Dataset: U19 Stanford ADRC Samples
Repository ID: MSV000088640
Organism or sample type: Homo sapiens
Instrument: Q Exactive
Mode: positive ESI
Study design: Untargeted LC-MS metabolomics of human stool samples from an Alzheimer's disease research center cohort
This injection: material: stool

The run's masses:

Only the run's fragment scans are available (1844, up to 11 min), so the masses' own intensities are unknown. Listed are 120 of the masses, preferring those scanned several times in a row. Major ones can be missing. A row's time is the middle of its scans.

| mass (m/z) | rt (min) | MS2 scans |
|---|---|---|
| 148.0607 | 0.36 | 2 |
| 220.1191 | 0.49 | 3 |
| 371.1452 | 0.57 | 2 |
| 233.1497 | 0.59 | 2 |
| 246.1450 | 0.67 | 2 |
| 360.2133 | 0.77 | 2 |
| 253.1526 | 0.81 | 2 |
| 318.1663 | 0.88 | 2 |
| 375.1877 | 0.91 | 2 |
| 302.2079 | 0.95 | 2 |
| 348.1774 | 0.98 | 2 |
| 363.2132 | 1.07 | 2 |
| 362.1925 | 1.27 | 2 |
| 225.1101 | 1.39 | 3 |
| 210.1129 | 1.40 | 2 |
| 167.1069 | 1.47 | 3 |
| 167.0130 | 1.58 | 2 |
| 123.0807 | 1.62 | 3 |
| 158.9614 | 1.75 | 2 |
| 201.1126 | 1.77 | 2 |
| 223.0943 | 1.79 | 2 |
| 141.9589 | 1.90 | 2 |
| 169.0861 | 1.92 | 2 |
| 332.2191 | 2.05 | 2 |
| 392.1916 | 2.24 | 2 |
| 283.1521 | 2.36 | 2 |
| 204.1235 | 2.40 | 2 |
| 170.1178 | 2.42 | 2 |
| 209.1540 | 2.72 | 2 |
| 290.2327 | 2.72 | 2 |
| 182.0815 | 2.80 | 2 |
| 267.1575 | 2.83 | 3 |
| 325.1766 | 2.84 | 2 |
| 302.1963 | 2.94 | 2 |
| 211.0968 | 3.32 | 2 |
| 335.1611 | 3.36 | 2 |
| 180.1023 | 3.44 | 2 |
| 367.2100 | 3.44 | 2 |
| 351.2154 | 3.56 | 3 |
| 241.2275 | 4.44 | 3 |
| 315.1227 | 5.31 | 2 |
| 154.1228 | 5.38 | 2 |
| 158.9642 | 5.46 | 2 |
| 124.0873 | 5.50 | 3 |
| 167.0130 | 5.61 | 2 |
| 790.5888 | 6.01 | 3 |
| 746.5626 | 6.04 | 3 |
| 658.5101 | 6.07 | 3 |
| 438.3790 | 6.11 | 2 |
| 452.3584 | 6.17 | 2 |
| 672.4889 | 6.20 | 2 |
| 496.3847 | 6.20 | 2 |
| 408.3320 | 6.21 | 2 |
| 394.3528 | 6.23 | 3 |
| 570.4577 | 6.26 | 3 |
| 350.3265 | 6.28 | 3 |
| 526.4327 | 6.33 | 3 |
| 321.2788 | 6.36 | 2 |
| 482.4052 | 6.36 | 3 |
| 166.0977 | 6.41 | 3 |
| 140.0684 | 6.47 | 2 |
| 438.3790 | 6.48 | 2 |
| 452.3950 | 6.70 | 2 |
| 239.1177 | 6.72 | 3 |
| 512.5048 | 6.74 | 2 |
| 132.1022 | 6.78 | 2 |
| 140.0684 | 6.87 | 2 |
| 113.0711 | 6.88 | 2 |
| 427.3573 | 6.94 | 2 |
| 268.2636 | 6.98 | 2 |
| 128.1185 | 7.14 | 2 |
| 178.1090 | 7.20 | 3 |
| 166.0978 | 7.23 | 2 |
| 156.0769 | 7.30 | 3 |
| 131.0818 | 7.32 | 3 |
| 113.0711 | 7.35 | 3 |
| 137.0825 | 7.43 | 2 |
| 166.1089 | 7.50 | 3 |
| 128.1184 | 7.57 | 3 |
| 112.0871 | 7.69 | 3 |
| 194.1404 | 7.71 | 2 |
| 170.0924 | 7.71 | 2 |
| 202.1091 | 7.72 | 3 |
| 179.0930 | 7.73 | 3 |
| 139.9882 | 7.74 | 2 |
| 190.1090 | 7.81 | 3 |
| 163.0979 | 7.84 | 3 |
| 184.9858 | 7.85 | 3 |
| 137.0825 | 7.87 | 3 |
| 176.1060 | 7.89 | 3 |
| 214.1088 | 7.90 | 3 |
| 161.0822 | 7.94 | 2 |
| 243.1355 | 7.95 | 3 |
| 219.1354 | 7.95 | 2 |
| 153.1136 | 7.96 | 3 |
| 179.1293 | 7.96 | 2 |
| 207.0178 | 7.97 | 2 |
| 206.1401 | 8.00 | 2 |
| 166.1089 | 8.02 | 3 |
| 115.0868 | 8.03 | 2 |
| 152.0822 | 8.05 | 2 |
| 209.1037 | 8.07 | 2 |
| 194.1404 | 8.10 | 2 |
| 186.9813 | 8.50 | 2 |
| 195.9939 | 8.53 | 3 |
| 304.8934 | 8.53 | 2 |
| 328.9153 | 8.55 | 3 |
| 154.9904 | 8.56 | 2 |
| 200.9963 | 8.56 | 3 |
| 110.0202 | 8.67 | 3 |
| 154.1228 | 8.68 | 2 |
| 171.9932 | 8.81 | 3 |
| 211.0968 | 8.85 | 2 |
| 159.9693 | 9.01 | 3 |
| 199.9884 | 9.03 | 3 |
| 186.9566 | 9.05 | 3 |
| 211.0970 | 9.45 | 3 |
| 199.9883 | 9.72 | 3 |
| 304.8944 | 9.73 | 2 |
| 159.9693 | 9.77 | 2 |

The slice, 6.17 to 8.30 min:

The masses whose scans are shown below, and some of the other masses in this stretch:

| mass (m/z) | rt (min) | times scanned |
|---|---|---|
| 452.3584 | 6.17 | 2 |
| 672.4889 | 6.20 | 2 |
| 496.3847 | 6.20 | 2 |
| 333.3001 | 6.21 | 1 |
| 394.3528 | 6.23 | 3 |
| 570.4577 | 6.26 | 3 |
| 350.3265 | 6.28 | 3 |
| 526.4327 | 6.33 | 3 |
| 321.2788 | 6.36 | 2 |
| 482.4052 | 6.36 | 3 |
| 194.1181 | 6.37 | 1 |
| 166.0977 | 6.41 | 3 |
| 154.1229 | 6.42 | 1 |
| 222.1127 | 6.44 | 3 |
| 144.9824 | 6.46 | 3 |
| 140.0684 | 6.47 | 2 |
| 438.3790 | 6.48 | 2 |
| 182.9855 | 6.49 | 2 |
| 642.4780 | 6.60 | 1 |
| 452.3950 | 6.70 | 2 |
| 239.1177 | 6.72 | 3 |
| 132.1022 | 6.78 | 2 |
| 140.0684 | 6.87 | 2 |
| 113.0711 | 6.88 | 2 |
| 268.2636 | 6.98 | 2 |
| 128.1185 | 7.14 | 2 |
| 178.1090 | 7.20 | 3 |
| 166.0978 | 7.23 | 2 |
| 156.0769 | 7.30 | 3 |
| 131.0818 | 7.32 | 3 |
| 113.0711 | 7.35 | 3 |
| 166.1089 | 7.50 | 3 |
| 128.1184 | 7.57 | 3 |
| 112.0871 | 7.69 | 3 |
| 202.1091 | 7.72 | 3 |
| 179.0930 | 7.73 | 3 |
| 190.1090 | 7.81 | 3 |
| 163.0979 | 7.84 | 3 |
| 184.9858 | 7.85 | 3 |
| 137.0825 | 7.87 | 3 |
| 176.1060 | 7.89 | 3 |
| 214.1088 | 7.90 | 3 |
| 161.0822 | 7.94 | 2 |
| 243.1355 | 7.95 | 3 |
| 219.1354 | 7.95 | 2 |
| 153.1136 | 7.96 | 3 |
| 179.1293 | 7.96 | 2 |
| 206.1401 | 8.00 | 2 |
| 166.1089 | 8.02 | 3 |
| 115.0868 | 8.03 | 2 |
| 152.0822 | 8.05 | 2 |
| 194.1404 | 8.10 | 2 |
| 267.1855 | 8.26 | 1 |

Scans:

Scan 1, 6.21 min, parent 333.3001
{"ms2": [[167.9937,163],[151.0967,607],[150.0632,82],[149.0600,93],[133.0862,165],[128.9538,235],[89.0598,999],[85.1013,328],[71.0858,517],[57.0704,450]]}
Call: Tentatively 2-[2-(2-tridecoxyethoxy)ethoxy]ethanol, CCCCCCCCCCCCCOCCOCCOCCO or a related isomer (C19H40O4, [M+H]+). Likely class: Organooxygen compounds.
Fragment ions: m/z 151.0967 C6H15O4+ | m/z 85.1013 C6H13+ | m/z 71.0858 C5H11+ | m/z 57.0704 C4H9+

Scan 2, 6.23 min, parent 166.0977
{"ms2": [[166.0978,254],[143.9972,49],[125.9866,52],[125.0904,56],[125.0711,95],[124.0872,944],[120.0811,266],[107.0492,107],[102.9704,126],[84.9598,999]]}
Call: Ion C8H12N3O+, likely [M+H]+ of C8H11N3O; structure open.

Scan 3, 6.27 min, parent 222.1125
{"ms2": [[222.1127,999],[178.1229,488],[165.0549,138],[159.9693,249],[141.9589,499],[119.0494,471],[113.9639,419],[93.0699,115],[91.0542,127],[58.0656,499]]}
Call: Ion formula probably C12H16NO3+.
Fragment ions: m/z 222.1127 C12H16NO3+ precursor | m/z 178.1229 C11H16NO+ (loss of CO2) | m/z 165.0549 C9H9O3+ (loss of C3H7N) | m/z 119.0494 C8H7O+ | m/z 93.0699 C7H9+ | m/z 91.0542 C7H7+ | m/z 58.0656 C3H8N+

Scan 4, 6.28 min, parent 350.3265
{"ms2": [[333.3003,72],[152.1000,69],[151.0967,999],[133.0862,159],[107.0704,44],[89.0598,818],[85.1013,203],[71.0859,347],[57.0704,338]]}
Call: Appears at about the same time as scan 1, and the two masses fit one molecule, C19H40O4, as [M+H]+ there and [M+NH4]+ here. Tentatively 2-[2-(2-tridecoxyethoxy)ethoxy]ethanol, CCCCCCCCCCCCCOCCOCCOCCO or a related isomer (C19H40O4, [M+NH4]+). Likely class: Organooxygen compounds.
Fragment ions: m/z 333.3003 C19H41O4+ (loss of NH3) | m/z 151.0967 C6H15O4+ | m/z 107.0704 C4H11O3+ | m/z 85.1013 C6H13+ | m/z 71.0859 C5H11+ | m/z 57.0704 C4H9+

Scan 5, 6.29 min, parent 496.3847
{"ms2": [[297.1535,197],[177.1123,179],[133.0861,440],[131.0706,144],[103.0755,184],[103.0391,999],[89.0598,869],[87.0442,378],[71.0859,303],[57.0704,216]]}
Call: Tentatively CCCCCCCCCCCCCOCCOCCOCCOCCOCCOCC(=O)O or a related isomer (C25H50O8, [M+NH4]+). Likely class: Carboxylic acids and derivatives.
Fragment ions: m/z 177.1123 C8H17O4+ | m/z 133.0861 C6H13O3+ | m/z 131.0706 C6H11O3+ | m/z 103.0755 C5H11O2+ | m/z 103.0391 C4H7O3+ | m/z 89.0598 C4H9O2+ | m/z 87.0442 C4H7O2+ | m/z 71.0859 C5H11+ | m/z 57.0704 C4H9+

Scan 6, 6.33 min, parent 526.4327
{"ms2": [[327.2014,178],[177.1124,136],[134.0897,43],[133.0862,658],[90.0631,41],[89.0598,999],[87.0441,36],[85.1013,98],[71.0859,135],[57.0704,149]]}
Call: Tentatively CCCCCCCCCCCCCOCCOCCOCCOCCOCCOCCOCCO or a related isomer (C27H56O8, [M+NH4]+). Likely class: Organooxygen compounds.
Fragment ions: m/z 327.2014 C14H31O8+ | m/z 85.1013 C6H13+ | m/z 71.0859 C5H11+ | m/z 57.0704 C4H9+

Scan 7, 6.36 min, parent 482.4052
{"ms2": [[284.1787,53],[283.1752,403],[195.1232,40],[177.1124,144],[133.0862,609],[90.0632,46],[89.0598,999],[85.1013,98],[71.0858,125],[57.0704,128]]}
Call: Ion C25H56NO7+, likely [M+NH4]+ of C25H52O7; structure open. Likely class: Organooxygen compounds.
Chance of each structure for C25H52O7 [M+NH4]+: CCCCCCCCCCCCCOCCOCCOCCOCCOCCOCCO: 0.27 | CCCCCCCCCCCC(C)OCCOCCOCCOCCOCCOCCO (in silico): 0.08 | something else: 0.65
Fragment ions: m/z 283.1752 C12H27O7+ | m/z 195.1232 C8H19O5+ | m/z 85.1013 C6H13+ | m/z 71.0858 C5H11+ | m/z 57.0704 C4H9+

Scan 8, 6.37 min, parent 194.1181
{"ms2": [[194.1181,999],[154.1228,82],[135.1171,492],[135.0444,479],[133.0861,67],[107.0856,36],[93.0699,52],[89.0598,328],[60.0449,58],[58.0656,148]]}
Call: Ion formula probably C11H16NO2+.
Fragment ions: m/z 194.1181 C11H16NO2+ precursor | m/z 135.1171 C10H15+ (loss of CHNO2) | m/z 135.0444 C8H7O2+ (loss of C3H9N) | m/z 107.0856 C8H11+ (loss of C3H5NO2) | m/z 93.0699 C7H9+ | m/z 60.0449 C2H6NO+ | m/z 58.0656 C3H8N+

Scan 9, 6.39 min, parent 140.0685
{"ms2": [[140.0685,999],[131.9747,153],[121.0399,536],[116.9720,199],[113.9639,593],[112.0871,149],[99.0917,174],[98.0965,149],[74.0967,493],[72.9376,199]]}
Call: Formula: undetermined. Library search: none.

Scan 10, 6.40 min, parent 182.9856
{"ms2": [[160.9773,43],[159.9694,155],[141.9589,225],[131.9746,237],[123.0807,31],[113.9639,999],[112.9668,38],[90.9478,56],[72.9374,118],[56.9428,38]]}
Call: Likely inorganic or metal-containing ion.

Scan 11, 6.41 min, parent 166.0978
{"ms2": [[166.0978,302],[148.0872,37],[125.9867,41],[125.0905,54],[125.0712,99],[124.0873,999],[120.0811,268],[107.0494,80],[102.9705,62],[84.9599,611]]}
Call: Ion C8H12N3O+, likely [M+H]+ of C8H11N3O; structure open.
Fragment ions: m/z 166.0978 C8H12N3O+ precursor | m/z 125.0712 C6H9N2O+ (loss of C2H3N) | m/z 124.0873 C6H10N3+ (loss of C2H2O) | m/z 107.0494 C7H7O+ (loss of CH5N3)

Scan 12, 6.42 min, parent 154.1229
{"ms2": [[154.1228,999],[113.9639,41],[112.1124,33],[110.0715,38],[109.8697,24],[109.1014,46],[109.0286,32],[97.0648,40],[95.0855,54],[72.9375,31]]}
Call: Ion C9H16NO+, likely [M+H]+ of C9H15NO; structure open.

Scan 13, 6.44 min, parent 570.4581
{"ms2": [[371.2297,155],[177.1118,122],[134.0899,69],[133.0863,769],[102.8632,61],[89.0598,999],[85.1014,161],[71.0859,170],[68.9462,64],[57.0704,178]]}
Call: Tentatively CCCCCCCCCCCCCOCCOCCOCCOCCOCCOCCOCCOCCO or a related isomer (C29H60O9, [M+NH4]+). Likely class: Organooxygen compounds.
Fragment ions: m/z 177.1118 C8H17O4+ | m/z 133.0863 C6H13O3+ | m/z 89.0598 C4H9O2+ | m/z 85.1014 C6H13+ | m/z 71.0859 C5H11+ | m/z 57.0704 C4H9+

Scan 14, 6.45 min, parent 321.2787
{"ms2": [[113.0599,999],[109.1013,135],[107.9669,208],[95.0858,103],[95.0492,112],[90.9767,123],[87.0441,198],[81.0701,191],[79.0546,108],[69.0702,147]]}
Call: Ion formula probably C21H37O2+.
Chance of each structure for C21H36O2 [M+H]+: cyclopentyl 3,7,11-trimethyltrideca-2,4-dienoate, CCC(C)CCCC(C)CC=CC(C)=CC(=O)OC1CCCC1: 0.34 | hexyl 3,7,11-trimethyldodeca-2,4,10-trienoate, CCCCCCOC(=O)C=C(C)C=CCC(C)CCC=C(C)C: 0.09 | cyclohexyl 3,7,11-trimethyldodeca-2,4-dienoate, CC(C=CCC(C)CCCC(C)C)=CC(=O)OC1CCCCC1: 0.07 | something else: 0.50
Fragment ions: m/z 113.0599 C6H9O2+ | m/z 109.1013 C8H13+ | m/z 95.0858 C7H11+ | m/z 95.0492 C6H7O+ | m/z 87.0441 C4H7O2+ | m/z 81.0701 C6H9+ | m/z 79.0546 C6H7+ | m/z 69.0702 C5H9+

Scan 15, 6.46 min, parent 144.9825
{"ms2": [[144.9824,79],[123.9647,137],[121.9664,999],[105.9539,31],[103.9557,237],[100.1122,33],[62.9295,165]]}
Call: Likely inorganic or metal-containing ion.

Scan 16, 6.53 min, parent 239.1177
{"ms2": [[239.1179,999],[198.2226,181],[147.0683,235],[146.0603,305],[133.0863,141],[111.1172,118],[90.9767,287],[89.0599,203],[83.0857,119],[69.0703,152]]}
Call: Ion formula probably C15H15N2O+. The call may need more than this one scan.

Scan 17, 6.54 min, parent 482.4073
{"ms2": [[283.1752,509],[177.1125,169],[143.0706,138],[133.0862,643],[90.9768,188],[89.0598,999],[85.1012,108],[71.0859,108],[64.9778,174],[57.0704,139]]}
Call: Ion C25H56NO7+, likely [M+NH4]+ of C25H52O7; structure open.
Chance of each structure for C25H52O7 [M+NH4]+: CCCCCCCCCCCCCOCCOCCOCCOCCOCCOCCO: 0.23 | CCCCCCCCCCCC(C)OCCOCCOCCOCCOCCOCCO (in silico): 0.09 | something else: 0.68
Fragment ions: m/z 283.1752 C12H27O7+ | m/z 143.0706 C7H11O3+ | m/z 85.1012 C6H13+ | m/z 71.0859 C5H11+ | m/z 57.0704 C4H9+

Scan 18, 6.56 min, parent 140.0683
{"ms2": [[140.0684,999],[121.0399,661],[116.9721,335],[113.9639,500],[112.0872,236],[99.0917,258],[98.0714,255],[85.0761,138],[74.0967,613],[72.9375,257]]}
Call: Fragments with one fitting formula: 98.0714 C4H8N3+. Formula: undetermined. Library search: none.

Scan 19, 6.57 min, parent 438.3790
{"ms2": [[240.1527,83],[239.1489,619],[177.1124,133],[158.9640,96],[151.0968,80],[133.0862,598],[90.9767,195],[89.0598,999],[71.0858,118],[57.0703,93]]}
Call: Ion C23H52NO6+, likely [M+NH4]+ of C23H48O6; structure open. Likely class: Organooxygen compounds.
Chance of each structure for C23H48O6 [M+NH4]+: 2-[2-[2-[2-(2-tridecoxyethoxy)ethoxy]ethoxy]ethoxy]ethanol, CCCCCCCCCCCCCOCCOCCOCCOCCOCCO: 0.13 | CCCCCCCCCCCC(C)OCCOCCOCCOCCOCCO (in silico): 0.08 | CCCCCCCC(CCCCC)OCCOCCOCCOCCOCCO: 0.03 | something else: 0.76
Fragment ions: m/z 239.1489 C10H23O6+ | m/z 151.0968 C6H15O4+ | m/z 71.0858 C5H11+ | m/z 57.0703 C4H9+

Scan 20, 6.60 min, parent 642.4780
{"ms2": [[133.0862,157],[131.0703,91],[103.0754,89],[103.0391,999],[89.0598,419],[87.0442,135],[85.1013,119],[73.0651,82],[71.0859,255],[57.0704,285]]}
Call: Tentatively CCCCCCCCCCCCCCOCCOCCOCCOCCOCCOCCOCCOCCOCC(=O)O or a related isomer (C32H64O11, [M+NH4]+). Likely class: Carboxylic acids and derivatives.
Fragment ions: m/z 133.0862 C6H13O3+ | m/z 131.0703 C6H11O3+ | m/z 103.0754 C5H11O2+ | m/z 103.0391 C4H7O3+ | m/z 89.0598 C4H9O2+ | m/z 87.0442 C4H7O2+ | m/z 85.1013 C6H13+ | m/z 73.0651 C4H9O+ | m/z 71.0859 C5H11+ | m/z 57.0704 C4H9+

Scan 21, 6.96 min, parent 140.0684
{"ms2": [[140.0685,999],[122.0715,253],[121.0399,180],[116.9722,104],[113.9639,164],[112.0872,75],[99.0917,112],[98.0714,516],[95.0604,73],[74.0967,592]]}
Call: Fragments with one fitting formula: 98.0714 C4H8N3+, 95.0604 C5H7N2+. Formula: undetermined. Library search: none.

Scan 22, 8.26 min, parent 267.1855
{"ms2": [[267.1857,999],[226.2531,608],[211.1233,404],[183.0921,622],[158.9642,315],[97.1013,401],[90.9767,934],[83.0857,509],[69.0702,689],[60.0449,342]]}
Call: Losses from the precursor: C4H8 to 211.1233. Fragments with one fitting formula: 97.1013 C7H13+, 83.0857 C6H11+, 69.0702 C5H9+, 60.0449 C2H6NO+. Formula: undetermined. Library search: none.

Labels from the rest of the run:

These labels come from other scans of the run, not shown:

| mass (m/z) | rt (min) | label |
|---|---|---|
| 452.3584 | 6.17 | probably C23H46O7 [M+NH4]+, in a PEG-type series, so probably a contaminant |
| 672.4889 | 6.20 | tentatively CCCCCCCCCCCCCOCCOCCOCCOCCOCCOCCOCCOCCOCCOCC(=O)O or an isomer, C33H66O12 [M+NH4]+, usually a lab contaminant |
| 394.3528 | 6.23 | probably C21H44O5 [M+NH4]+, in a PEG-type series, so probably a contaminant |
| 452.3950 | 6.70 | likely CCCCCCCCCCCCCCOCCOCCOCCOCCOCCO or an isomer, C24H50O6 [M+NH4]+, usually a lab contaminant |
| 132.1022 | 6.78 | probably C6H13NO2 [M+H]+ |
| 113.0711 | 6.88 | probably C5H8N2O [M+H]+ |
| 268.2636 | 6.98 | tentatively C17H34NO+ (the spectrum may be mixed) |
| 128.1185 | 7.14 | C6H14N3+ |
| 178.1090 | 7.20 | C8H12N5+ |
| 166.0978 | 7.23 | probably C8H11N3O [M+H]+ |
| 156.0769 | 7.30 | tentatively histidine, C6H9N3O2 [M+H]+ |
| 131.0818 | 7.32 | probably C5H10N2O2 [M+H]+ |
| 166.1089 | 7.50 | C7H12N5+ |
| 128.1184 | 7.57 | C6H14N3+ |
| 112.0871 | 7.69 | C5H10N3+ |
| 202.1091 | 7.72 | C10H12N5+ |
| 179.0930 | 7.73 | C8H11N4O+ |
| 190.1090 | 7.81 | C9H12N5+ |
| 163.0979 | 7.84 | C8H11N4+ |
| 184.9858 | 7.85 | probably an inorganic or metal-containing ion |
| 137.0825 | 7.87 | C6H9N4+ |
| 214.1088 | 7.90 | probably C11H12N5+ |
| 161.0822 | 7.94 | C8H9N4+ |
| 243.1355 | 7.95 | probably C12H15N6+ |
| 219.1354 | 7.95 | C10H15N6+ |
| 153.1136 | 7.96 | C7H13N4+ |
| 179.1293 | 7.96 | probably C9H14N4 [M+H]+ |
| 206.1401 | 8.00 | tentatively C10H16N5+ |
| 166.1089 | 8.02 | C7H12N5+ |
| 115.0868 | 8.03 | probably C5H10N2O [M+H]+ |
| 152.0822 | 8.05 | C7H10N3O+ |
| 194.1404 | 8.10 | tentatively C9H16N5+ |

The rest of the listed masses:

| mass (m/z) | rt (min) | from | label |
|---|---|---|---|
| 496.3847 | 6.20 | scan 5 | tentatively CCCCCCCCCCCCCOCCOCCOCCOCCOCCOCC(=O)O or an isomer, C25H50O8 [M+NH4]+, usually a lab contaminant |
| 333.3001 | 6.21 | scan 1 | tentatively 2-[2-(2-tridecoxyethoxy)ethoxy]ethanol or an isomer, C19H40O4 [M+H]+, usually a lab contaminant |
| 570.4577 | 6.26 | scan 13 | tentatively CCCCCCCCCCCCCOCCOCCOCCOCCOCCOCCOCCOCCO or an isomer, C29H60O9 [M+NH4]+, usually a lab contaminant |
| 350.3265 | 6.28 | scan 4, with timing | probably [M+NH4]+ of the molecule that gives 333.3001 (tentatively 2-[2-(2-tridecoxyethoxy)ethoxy]ethanol or an isomer), usually a lab contaminant |
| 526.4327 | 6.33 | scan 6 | tentatively CCCCCCCCCCCCCOCCOCCOCCOCCOCCOCCOCCO or an isomer, C27H56O8 [M+NH4]+, usually a lab contaminant |
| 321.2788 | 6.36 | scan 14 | tentatively C21H37O2+ |
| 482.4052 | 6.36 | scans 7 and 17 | probably C25H52O7 [M+NH4]+, in a PEG-type series, so probably a contaminant |
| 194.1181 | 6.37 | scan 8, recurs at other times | tentatively C11H16NO2+ (perhaps background, or a peak's tail) |
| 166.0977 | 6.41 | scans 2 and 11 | probably C8H11N3O [M+H]+ |
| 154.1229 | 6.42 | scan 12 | probably C9H15NO [M+H]+ |
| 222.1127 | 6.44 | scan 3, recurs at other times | tentatively C12H16NO3+ (perhaps background, or a peak's tail) |
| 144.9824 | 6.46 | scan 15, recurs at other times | probably an inorganic or metal-containing ion (perhaps background, or a peak's tail) |
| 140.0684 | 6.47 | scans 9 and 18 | unassigned |
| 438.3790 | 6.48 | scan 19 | probably C23H48O6 [M+NH4]+, in a PEG-type series, so probably a contaminant |
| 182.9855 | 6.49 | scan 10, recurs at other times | probably an inorganic or metal-containing ion (perhaps background, or a peak's tail) |
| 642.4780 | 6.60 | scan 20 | tentatively CCCCCCCCCCCCCCOCCOCCOCCOCCOCCOCCOCCOCCOCC(=O)O or an isomer, C32H64O11 [M+NH4]+, usually a lab contaminant |
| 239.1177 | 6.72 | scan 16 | tentatively C15H15N2O+ |
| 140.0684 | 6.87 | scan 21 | unassigned |
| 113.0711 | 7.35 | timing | probably [M+H-H2O]+ of the molecule that gives 131.0818 (C5H10N2O2) |
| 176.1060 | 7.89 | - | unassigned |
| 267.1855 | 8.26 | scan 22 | unassigned |

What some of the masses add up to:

- At 6.21 min, 2 masses probably come from one molecule, tentatively 2-[2-(2-tridecoxyethoxy)ethoxy]ethanol or an isomer (C19H40O4), usually a lab contaminant: 333.3001 [M+H]+ and 350.3265 [M+NH4]+.
- At 7.32 min, 2 masses probably come from one molecule, C5H10N2O2: 131.0818 [M+H]+ and 113.0711 [M+H-H2O]+.